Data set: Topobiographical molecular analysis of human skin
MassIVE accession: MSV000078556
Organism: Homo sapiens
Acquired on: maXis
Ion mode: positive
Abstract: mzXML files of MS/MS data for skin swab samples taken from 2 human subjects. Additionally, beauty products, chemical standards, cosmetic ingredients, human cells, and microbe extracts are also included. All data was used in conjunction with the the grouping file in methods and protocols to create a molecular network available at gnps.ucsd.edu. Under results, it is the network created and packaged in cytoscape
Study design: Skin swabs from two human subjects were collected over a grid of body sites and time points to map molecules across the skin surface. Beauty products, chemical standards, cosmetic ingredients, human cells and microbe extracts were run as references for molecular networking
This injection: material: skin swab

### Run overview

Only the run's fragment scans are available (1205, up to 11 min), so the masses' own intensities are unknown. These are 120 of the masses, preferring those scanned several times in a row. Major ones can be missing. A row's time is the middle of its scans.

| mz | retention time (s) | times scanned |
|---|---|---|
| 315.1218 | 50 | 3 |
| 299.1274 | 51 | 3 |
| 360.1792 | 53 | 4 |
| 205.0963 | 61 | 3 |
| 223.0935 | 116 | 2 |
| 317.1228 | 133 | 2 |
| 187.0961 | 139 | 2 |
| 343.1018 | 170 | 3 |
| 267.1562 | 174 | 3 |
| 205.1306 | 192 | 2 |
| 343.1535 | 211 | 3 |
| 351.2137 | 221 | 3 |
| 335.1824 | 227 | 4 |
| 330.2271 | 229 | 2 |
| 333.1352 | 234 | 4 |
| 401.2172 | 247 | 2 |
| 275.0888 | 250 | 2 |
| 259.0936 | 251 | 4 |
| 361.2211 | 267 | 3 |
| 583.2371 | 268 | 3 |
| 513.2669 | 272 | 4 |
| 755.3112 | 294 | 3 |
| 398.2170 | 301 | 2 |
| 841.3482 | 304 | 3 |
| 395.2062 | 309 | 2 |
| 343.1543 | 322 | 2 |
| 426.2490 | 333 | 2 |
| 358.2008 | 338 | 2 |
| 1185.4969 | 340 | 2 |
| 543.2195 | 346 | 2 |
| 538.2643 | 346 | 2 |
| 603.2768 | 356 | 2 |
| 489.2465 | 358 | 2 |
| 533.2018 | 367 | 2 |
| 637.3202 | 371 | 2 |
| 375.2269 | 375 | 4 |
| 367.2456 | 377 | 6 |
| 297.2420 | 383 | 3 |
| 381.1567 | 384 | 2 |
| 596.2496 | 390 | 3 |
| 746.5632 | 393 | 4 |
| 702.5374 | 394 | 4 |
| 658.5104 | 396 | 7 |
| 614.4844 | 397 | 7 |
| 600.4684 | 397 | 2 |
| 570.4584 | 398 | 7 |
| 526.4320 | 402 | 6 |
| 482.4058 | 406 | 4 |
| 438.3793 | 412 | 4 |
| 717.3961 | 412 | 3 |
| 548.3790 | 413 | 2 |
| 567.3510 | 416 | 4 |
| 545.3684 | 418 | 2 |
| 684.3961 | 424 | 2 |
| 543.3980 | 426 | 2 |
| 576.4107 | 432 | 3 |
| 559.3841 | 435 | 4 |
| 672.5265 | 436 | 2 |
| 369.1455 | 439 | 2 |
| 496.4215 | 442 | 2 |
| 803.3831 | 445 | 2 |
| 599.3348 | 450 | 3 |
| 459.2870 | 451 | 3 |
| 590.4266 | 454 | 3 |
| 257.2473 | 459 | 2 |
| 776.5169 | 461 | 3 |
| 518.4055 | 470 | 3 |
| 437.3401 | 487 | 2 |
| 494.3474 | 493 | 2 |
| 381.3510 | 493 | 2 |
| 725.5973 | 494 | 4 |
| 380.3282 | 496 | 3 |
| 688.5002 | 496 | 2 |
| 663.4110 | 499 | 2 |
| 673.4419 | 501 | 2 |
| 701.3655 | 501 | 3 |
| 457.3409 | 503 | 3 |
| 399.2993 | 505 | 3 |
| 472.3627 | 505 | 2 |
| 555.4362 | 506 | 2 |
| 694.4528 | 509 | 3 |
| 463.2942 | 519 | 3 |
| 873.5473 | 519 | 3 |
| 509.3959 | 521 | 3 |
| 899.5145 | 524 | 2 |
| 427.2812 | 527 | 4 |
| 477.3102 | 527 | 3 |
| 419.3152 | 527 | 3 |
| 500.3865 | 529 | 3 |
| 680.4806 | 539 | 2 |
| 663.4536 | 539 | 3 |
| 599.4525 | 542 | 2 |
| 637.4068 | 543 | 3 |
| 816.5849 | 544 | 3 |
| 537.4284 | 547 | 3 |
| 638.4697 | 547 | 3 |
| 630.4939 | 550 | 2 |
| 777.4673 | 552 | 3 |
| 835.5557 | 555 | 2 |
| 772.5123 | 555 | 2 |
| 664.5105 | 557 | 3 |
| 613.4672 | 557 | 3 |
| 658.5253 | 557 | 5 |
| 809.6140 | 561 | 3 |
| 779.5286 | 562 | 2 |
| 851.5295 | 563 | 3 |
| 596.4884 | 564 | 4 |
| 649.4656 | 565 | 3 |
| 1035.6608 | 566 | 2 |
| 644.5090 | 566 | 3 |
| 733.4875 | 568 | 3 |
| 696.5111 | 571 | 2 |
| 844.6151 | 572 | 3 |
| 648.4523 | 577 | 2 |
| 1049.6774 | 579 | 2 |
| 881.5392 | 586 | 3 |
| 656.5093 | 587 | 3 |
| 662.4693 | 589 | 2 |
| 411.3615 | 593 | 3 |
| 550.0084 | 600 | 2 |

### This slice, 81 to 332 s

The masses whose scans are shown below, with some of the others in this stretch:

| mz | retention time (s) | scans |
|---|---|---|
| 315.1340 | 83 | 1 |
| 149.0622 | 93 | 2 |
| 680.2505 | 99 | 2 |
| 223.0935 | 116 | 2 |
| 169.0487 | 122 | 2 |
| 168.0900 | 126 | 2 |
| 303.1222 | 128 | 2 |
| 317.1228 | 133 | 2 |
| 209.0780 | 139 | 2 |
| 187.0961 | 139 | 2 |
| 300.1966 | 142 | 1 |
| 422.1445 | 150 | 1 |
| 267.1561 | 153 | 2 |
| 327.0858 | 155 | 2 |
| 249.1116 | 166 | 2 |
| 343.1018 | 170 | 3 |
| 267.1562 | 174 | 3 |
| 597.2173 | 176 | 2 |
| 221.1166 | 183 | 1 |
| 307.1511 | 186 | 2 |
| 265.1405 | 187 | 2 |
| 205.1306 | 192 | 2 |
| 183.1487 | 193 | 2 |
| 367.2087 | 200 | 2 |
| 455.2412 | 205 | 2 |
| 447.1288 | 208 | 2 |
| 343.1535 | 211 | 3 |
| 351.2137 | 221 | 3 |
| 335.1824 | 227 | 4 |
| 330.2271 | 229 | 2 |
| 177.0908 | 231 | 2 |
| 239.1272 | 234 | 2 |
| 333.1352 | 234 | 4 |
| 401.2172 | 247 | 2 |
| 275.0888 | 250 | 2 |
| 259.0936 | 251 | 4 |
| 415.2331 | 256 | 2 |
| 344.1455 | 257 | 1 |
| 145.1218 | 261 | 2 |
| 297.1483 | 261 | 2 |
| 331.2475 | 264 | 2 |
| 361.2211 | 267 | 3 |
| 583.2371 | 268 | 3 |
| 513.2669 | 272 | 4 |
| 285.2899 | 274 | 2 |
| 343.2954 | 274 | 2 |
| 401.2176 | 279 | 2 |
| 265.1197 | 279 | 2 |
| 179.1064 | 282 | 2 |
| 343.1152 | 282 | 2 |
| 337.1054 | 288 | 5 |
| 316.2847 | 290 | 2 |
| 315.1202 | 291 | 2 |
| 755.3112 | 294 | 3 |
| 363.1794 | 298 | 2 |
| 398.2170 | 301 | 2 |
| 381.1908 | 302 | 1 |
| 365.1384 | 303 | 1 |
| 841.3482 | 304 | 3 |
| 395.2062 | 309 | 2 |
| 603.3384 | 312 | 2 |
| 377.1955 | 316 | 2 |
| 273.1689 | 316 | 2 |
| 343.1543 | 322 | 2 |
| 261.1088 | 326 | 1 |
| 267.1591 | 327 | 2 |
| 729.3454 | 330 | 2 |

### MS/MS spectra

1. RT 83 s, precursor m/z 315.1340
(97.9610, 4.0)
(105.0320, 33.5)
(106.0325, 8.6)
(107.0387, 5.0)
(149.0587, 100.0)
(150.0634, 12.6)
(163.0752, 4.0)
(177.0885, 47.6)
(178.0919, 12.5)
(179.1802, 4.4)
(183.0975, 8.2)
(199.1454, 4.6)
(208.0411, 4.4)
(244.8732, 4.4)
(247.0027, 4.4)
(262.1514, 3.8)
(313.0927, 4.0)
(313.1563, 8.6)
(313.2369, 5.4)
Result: Tentative composition C17H19N2O4+.
Peaks: 105.0320 C7H5O+; 149.0587 C9H9O2+; 163.0752 C10H11O2+; 177.0885 C11H13O2+; 199.1454 C15H19+

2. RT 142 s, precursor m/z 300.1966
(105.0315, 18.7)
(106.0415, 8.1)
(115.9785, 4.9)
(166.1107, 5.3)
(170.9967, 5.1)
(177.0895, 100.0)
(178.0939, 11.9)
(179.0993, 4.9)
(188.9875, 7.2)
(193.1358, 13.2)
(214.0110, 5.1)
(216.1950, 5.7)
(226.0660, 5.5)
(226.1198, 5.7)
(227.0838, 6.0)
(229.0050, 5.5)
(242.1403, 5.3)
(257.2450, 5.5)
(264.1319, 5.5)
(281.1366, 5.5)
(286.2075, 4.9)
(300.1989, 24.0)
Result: Tentative composition C19H26NO2+.
Peaks: 105.0315 C7H5O+; 177.0895 C11H13O2+; 226.1198 C15H16NO+ loss of C4H10O
Ranked candidates for C19H27NO3 [M+H-H2O]+: Tetrabenazine, COc1cc2c(cc1OC)C1CC(=O)C(CC(C)C)CN1CC2 0.10; other 0.90

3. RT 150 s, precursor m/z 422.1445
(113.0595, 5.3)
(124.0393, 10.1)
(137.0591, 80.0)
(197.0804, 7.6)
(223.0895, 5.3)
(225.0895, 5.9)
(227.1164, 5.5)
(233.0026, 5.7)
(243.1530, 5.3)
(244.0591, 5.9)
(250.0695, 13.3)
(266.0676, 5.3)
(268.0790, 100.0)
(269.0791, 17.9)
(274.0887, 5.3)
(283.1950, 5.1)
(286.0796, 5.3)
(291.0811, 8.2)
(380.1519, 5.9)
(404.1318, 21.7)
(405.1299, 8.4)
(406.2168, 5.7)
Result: Tentative composition C20H24NO9+.
Peaks: 113.0595 C6H9O2+; 124.0393 C6H6NO2+; 137.0591 C8H9O2+; 197.0804 C10H13O4+; 225.0895 C15H13O2+; 244.0591 C13H10NO4+; 250.0695 C12H12NO5+; 268.0790 C12H14NO6+; 269.0791 C16H13O4+; 274.0887 C11H16NO7+; 404.1318 C20H22NO8+ loss of H2O

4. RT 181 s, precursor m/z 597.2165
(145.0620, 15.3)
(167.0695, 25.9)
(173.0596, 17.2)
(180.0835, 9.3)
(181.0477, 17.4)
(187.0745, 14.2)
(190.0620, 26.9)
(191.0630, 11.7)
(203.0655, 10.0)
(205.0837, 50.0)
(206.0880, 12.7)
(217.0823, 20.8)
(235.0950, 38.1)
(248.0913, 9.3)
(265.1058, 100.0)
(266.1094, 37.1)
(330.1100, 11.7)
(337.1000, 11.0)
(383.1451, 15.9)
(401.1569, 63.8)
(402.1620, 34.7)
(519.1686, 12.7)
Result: Tentative composition C28H37O14+.
Peaks: 167.0695 C9H11O3+; 173.0596 C11H9O2+; 181.0477 C9H9O4+; 187.0745 C12H11O2+; 205.0837 C12H13O3+; 217.0823 C13H13O3+; 235.0950 C13H15O4+; 265.1058 C14H17O5+; 383.1451 C22H23O6+; 401.1569 C22H25O7+; 519.1686 C22H31O14+ loss of C6H6

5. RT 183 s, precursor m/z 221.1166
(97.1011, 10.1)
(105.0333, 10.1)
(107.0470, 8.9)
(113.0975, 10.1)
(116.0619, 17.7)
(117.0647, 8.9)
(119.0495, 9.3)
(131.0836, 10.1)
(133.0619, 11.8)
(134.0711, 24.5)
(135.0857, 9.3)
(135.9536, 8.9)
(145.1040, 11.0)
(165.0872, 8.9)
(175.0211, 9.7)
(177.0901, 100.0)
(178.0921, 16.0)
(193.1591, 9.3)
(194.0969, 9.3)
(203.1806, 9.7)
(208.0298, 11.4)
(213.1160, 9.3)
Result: Tentative composition C13H17O3+.
Peaks: 97.1011 C7H13+; 105.0333 C7H5O+; 107.0470 C7H7O+; 119.0495 C8H7O+; 131.0836 C10H11+ loss of C3H6O3; 177.0901 C11H13O2+ loss of C2H4O

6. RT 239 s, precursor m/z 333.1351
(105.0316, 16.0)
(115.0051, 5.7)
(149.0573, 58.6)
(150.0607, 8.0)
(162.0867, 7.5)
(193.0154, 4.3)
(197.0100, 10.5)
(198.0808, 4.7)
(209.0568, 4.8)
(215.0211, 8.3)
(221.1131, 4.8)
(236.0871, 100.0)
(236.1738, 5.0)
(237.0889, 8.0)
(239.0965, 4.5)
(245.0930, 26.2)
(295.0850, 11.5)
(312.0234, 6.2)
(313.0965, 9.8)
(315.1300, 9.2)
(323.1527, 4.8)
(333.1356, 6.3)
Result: Likely calcium adduct ion: CaC17H25O4+.

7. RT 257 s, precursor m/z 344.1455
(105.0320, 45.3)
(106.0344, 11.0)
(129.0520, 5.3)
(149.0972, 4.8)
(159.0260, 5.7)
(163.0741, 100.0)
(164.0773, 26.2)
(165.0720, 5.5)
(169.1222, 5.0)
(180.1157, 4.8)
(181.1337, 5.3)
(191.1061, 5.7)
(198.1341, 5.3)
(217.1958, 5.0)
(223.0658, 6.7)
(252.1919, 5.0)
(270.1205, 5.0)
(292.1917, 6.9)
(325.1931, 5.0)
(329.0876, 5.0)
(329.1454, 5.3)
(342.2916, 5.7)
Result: Tentative composition C19H22NO5+. A better scan would help confirm this.
Peaks: 105.0320 C7H5O+; 129.0520 C6H9O3+; 163.0741 C10H11O2+; 169.1222 C10H17O2+; 191.1061 C12H15O2+

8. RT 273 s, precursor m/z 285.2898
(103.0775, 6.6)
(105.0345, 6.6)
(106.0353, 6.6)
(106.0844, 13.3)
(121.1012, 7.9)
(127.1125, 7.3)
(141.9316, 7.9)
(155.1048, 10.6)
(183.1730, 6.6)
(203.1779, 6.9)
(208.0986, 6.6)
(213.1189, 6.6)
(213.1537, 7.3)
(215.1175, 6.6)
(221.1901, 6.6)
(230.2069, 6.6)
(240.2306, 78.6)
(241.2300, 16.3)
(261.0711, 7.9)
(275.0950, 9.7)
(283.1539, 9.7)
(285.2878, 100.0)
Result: Tentative composition C17H37N2O+. A better scan would help confirm this.
Peaks: 121.1012 C9H13+; 127.1125 C8H15O+; 183.1730 C12H23O+; 240.2306 C15H30NO+ loss of C2H7N; 285.2878 C17H37N2O+ precursor
Ranked candidates for C17H36N2O [M+H]+: N-[2-(dimethylamino)ethyl]tridecanamide, CCCCCCCCCCCCC(=O)NCCN(C)C 0.09; N-[3-(Dimethylamino)propyl]dodecanamide, CCCCCCCCCCCC(=O)NCCCN(C)C 0.08; N-[3-(ethylamino)propyl]dodecanamide, CCCCCCCCCCCC(=O)NCCCNCC 0.04; other 0.79

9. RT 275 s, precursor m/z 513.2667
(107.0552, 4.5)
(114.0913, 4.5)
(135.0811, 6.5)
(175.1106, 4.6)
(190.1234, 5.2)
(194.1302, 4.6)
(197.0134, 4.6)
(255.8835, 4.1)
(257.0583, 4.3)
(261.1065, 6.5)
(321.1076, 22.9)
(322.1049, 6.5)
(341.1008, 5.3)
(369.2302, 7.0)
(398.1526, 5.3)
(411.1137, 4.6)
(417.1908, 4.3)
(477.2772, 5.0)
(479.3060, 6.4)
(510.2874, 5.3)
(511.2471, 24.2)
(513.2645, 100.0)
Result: Tentative composition C24H42NaO10+. Another ion of the same compound would help confirm this.

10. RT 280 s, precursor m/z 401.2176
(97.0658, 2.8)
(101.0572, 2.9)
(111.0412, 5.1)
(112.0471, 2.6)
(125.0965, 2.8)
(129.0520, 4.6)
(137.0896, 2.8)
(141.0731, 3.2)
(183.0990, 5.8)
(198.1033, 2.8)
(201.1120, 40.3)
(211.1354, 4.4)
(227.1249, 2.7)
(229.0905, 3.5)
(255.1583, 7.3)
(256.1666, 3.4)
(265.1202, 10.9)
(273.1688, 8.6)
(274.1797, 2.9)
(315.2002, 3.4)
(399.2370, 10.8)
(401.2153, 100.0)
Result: Tentative composition C20H33O8+.
Peaks: 97.0658 C6H9O+; 101.0572 C5H9O2+; 125.0965 C8H13O+; 129.0520 C6H9O3+; 183.0990 C10H15O3+; 201.1120 C10H17O4+; 227.1249 C12H19O4+; 229.0905 C7H17O8+; 255.1583 C14H23O4+; 273.1688 C14H25O5+; 401.2153 C20H33O8+ precursor

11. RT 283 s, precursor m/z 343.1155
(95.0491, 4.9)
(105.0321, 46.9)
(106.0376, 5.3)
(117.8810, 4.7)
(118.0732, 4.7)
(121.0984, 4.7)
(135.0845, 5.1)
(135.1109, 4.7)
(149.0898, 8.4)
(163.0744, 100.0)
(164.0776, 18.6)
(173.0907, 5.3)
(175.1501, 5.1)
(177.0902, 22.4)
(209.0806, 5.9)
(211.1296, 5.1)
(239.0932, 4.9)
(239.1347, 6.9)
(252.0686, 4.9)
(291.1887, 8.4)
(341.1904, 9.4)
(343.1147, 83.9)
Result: Likely formula C19H18O6 ([M+H]+, ion C19H19O6+). A better scan would help confirm this.
Peaks: 95.0491 C6H7O+; 105.0321 C7H5O+; 163.0744 C10H11O2+; 177.0902 C11H13O2+; 209.0806 C11H13O4+; 343.1147 C19H19O6+ precursor

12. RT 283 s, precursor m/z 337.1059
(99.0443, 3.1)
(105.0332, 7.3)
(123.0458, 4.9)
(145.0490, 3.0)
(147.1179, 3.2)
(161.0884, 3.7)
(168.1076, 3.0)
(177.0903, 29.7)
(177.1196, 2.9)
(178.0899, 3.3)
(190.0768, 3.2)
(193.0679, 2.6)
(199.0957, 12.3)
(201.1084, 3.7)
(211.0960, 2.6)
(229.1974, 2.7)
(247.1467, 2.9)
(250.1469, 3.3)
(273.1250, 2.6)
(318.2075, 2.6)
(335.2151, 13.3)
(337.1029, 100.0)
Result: [M+Na]+ of C18H18O5; a weak lead is Diethylene glycol dibenzoate, O=C(OCCOCCOC(=O)c1ccccc1)c1ccccc1 or something close to it. Another ion of the same compound would help confirm this.
Peaks: 99.0443 C5H7O2+; 105.0332 C7H5O+; 145.0490 C6H9O4+; 177.0903 C11H13O2+; 199.0957 C10H15O4+; 211.0960 C11H15O4+; 337.1029 C18H18NaO5+ precursor

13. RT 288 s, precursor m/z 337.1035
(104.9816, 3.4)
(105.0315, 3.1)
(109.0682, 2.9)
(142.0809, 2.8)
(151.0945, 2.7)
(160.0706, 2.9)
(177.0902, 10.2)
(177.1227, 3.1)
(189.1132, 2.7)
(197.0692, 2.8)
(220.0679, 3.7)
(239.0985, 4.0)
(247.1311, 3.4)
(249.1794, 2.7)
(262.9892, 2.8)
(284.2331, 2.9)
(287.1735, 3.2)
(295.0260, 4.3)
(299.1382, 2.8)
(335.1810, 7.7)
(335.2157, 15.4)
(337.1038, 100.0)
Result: Tentative composition C18H18NaO5+. Another ion of the same compound would help confirm this.

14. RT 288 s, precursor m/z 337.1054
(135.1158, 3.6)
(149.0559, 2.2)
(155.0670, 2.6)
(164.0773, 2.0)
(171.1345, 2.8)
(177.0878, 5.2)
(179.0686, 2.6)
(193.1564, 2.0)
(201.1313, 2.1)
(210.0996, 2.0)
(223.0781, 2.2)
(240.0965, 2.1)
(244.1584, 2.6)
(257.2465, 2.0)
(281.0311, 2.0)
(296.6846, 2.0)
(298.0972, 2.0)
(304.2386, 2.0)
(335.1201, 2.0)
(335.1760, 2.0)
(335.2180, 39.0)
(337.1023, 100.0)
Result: Tentative composition C18H18NaO5+. Another ion of the same compound would help confirm this.

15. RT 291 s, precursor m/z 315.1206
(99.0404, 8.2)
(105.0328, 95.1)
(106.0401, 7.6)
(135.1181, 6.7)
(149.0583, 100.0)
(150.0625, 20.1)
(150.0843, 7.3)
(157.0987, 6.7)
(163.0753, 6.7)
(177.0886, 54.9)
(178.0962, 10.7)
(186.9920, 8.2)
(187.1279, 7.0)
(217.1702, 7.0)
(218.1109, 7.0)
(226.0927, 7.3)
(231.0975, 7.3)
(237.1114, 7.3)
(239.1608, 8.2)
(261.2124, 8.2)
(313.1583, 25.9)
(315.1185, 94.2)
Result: [M+H]+ of C18H18O5, probably Diethylene glycol dibenzoate, O=C(OCCOCCOC(=O)c1ccccc1)c1ccccc1.
Peaks: 105.0328 C7H5O+ benzoyl; 149.0583 C9H9O2+; 157.0987 C12H13+; 163.0753 C10H11O2+; 177.0886 C11H13O2+; 231.0975 C14H15O3+ loss of C4H4O2; 315.1185 C18H19O5+ precursor
Ranked candidates for C18H18O5 [M+H]+: Diethylene glycol dibenzoate, O=C(OCCOCCOC(=O)c1ccccc1)c1ccccc1 0.79; other 0.21

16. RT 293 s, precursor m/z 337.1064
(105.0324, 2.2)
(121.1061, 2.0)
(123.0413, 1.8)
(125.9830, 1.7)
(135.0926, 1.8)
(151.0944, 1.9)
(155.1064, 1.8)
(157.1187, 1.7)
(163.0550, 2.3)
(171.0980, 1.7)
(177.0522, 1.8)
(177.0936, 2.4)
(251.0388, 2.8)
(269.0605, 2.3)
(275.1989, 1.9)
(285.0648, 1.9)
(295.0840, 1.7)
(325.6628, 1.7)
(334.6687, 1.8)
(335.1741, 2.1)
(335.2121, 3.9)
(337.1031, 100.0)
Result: Tentative composition C18H18NaO5+. Another ion of the same compound would help confirm this.

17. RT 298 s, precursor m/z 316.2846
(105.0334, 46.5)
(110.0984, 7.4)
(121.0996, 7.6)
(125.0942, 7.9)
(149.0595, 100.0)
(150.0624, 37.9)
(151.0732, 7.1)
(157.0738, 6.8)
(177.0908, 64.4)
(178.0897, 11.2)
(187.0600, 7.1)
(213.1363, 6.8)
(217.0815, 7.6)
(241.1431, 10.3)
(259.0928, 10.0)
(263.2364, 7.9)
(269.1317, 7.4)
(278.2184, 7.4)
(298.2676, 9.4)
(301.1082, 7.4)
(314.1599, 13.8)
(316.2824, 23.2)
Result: Tentative composition C18H38NO3+. A better scan would help confirm this.

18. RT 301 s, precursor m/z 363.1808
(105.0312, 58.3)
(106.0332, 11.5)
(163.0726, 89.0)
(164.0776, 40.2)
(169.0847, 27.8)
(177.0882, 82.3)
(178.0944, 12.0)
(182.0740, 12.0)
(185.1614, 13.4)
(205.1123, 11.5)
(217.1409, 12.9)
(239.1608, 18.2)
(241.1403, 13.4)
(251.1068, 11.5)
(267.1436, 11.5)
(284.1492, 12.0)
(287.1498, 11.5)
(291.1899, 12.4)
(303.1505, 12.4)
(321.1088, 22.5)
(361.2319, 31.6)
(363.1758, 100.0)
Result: Tentative composition C20H27O6+. A better scan would help confirm this.

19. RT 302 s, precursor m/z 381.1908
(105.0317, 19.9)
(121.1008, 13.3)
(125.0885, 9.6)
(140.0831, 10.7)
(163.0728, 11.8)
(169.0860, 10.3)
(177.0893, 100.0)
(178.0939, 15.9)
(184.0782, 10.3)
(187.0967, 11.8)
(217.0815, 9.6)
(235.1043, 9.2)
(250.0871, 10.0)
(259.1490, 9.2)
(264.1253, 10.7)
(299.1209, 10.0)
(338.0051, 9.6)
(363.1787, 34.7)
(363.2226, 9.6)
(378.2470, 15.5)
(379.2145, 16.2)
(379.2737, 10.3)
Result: Tentative composition C20H29O7+.
Peaks: 105.0317 C7H5O+; 121.1008 C9H13+; 163.0728 C10H11O2+; 169.0860 C9H13O3+; 177.0893 C11H13O2+; 187.0967 C9H15O4+; 363.1787 C20H27O6+ loss of H2O

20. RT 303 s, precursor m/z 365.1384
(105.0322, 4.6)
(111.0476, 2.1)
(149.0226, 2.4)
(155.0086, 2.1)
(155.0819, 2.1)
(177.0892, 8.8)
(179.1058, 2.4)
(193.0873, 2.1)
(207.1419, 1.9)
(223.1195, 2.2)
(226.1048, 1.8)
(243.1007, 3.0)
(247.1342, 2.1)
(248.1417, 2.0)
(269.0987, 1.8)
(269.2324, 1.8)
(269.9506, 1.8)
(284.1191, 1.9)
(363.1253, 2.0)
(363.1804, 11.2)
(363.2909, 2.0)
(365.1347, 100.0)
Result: Tentative composition C20H22NaO5+. Another ion of the same compound would help confirm this.

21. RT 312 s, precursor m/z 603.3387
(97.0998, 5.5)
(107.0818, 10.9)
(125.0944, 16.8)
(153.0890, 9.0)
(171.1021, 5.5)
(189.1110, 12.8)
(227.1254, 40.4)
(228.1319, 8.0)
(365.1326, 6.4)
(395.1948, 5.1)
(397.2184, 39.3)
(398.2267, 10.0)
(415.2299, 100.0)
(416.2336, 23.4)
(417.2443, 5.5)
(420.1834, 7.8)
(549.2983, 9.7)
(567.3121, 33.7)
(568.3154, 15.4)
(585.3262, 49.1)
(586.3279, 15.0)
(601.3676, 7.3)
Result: Tentative composition C30H51O12+.
Peaks: 97.0998 C7H13+; 125.0944 C8H13O+; 153.0890 C9H13O2+; 171.1021 C9H15O3+; 189.1110 C9H17O4+; 227.1254 C12H19O4+; 397.2184 C21H33O7+; 415.2299 C21H35O8+; 417.2443 C21H37O8+; 549.2983 C30H45O9+ loss of 3 H2O; 567.3121 C30H47O10+ loss of 2 H2O; 585.3262 C30H49O11+ loss of H2O

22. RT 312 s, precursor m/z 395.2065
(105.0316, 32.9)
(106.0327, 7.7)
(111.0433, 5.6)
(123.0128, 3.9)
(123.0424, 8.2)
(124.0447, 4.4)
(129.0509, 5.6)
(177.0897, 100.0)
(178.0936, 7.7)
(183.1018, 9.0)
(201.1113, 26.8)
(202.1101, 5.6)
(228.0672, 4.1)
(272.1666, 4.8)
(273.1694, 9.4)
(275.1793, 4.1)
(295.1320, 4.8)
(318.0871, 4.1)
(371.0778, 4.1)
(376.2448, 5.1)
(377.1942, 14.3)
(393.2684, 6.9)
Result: Tentative composition C21H31O7+. Another ion of the same compound would help confirm this.
Peaks: 105.0316 C7H5O+; 111.0433 C6H7O2+; 123.0424 C7H7O2+; 177.0897 C11H13O2+; 183.1018 C10H15O3+; 201.1113 C10H17O4+; 273.1694 C14H25O5+; 295.1320 C19H19O3+; 377.1942 C21H29O6+ loss of H2O

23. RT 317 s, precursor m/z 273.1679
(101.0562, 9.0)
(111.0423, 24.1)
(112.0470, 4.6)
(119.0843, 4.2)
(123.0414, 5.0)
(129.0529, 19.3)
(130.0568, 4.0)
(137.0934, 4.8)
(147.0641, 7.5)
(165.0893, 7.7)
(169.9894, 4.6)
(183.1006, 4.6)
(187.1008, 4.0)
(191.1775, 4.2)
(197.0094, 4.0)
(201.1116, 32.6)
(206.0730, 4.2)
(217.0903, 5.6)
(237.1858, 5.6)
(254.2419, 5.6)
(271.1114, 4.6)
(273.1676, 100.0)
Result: Tentative composition C14H25O5+. A better scan would help confirm this.
Peaks: 111.0423 C6H7O2+; 119.0843 C9H11+; 129.0529 C6H9O3+; 147.0641 C6H11O4+; 183.1006 C10H15O3+ loss of C4H10O2; 201.1116 C10H17O4+ loss of C4H8O; 273.1676 C14H25O5+ precursor

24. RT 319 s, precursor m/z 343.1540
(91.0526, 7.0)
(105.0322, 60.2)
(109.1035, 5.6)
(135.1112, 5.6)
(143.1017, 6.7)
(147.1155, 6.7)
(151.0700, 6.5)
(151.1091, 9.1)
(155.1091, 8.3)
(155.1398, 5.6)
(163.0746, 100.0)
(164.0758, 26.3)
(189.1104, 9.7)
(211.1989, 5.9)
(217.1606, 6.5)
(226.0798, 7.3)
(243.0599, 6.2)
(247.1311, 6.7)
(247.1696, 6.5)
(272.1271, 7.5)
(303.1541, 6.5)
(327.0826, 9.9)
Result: [M+H]+ of C20H22O5; a weak lead is Di(propylene glycol) dibenzoate, CC(COCC(C)OC(=O)c1ccccc1)OC(=O)c1ccccc1 or something close to it.
Peaks: 91.0526 C7H7+; 105.0322 C7H5O+; 147.1155 C11H15+; 151.1091 C10H15O+; 163.0746 C10H11O2+; 189.1104 C9H17O4+; 247.1311 C15H19O3+ loss of C5H4O2
Ranked candidates for C20H22O5 [M+H]+: Di(propylene glycol) dibenzoate, CC(COCC(C)OC(=O)c1ccccc1)OC(=O)c1ccccc1 0.43; 2-(2-benzoyloxypropoxy)propyl benzoate, CC(COC(=O)c1ccccc1)OCC(C)OC(=O)c1ccccc1 0.22; 3-(3-benzoyloxypropoxy)propyl benzoate, O=C(OCCCOCCCOC(=O)c1ccccc1)c1ccccc1 0.10; other 0.25

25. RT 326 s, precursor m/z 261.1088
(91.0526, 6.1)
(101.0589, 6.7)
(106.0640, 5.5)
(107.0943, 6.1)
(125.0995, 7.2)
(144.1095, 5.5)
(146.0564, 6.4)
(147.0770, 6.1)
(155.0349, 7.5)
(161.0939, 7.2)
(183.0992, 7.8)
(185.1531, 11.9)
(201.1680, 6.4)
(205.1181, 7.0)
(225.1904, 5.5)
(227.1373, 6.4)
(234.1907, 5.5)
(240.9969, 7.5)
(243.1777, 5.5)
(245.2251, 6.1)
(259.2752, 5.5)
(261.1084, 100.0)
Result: Tentative composition C13H18NaO4+. This spectrum alone may not be enough to confirm it.

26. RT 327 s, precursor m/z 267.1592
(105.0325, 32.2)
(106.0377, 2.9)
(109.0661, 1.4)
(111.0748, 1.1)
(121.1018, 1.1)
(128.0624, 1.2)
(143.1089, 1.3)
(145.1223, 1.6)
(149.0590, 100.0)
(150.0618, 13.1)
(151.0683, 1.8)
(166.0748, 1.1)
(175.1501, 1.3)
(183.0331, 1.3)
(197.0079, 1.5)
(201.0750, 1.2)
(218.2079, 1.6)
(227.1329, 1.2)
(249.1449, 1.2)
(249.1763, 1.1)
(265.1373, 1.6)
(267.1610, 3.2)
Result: [M+H]+ of C15H22O4, probably 2-(2-butoxyethoxy)ethyl benzoate, CCCCOCCOCCOC(=O)c1ccccc1.
Peaks: 105.0325 C7H5O+ benzoyl; 149.0590 C9H9O2+
Ranked candidates for C15H22O4 [M+H]+: 2-(2-butoxyethoxy)ethyl benzoate, CCCCOCCOCCOC(=O)c1ccccc1 0.71; other 0.29

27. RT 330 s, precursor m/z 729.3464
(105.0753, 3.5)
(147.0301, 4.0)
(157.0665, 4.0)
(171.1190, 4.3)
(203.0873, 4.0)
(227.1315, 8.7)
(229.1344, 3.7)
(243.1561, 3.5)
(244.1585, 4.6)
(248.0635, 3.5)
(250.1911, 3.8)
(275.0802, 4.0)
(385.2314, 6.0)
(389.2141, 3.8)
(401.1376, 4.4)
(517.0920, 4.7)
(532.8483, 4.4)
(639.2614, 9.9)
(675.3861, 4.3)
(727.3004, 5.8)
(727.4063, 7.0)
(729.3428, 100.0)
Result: Tentative composition C34H58KO14+. Another ion of the same compound would help confirm this.

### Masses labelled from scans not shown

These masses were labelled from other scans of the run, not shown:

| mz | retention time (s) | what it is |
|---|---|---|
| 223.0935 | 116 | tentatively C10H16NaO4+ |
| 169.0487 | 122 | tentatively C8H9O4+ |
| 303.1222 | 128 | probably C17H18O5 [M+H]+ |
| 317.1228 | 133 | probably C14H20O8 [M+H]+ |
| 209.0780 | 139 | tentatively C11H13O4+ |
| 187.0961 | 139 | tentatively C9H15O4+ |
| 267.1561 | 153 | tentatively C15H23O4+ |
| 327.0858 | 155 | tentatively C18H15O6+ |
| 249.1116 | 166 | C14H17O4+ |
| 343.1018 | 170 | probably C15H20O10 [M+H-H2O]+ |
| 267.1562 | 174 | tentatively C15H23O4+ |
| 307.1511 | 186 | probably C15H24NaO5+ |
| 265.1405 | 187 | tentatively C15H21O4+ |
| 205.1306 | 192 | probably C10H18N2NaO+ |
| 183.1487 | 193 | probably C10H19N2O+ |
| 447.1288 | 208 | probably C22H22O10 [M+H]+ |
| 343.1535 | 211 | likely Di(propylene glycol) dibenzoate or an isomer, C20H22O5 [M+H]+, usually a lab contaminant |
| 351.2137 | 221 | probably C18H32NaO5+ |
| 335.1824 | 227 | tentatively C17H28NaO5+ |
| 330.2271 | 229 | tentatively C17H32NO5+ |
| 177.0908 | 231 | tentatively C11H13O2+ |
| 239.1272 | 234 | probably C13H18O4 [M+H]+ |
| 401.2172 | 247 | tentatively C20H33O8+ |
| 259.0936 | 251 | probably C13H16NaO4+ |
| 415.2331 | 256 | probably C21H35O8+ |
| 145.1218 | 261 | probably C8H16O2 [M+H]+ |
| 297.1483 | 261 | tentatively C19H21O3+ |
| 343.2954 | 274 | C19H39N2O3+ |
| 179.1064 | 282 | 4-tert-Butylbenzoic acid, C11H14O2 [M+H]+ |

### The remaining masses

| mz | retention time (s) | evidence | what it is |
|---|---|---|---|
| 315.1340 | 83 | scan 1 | tentatively C17H19N2O4+ |
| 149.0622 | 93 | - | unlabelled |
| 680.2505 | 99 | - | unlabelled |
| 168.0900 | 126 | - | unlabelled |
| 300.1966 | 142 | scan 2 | tentatively C19H26NO2+ |
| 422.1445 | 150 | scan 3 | tentatively C20H24NO9+ |
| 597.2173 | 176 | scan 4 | tentatively C28H37O14+ |
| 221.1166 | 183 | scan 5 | tentatively C13H17O3+ |
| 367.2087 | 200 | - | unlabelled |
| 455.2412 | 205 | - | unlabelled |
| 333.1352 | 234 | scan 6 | probably a calcium adduct ion |
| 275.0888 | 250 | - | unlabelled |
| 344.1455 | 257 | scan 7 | tentatively C19H22NO5+ |
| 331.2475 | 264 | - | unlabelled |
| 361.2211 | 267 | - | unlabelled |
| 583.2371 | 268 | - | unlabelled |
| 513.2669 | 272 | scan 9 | tentatively C24H42NaO10+ |
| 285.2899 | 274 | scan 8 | tentatively C17H37N2O+ |
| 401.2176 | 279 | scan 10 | tentatively C20H33O8+ |
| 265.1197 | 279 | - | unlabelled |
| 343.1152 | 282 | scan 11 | probably C19H18O6 [M+H]+ |
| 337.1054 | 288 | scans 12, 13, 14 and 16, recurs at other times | tentatively Diethylene glycol dibenzoate or an isomer, C18H18O5 [M+Na]+, usually a lab contaminant (perhaps background, or a peak's tail) |
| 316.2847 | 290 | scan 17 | tentatively C18H38NO3+ |
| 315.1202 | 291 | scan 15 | likely Diethylene glycol dibenzoate, C18H18O5 [M+H]+, usually a lab contaminant |
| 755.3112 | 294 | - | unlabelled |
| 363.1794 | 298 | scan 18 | tentatively C20H27O6+ |
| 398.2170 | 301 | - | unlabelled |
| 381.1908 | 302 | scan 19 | tentatively C20H29O7+ |
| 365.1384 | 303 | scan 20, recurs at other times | tentatively C20H22NaO5+ (perhaps background, or a peak's tail) |
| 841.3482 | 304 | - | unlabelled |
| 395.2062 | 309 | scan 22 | tentatively C21H31O7+ |
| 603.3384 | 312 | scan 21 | tentatively C30H51O12+ |
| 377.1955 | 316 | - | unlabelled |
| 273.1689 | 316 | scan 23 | tentatively C14H25O5+ |
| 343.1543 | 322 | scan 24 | tentatively Di(propylene glycol) dibenzoate or an isomer, C20H22O5 [M+H]+, usually a lab contaminant |
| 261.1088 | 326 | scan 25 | tentatively C13H18NaO4+ |
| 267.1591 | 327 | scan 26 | likely 2-(2-butoxyethoxy)ethyl benzoate, C15H22O4 [M+H]+, usually a lab contaminant |
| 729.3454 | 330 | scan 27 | tentatively C34H58KO14+ |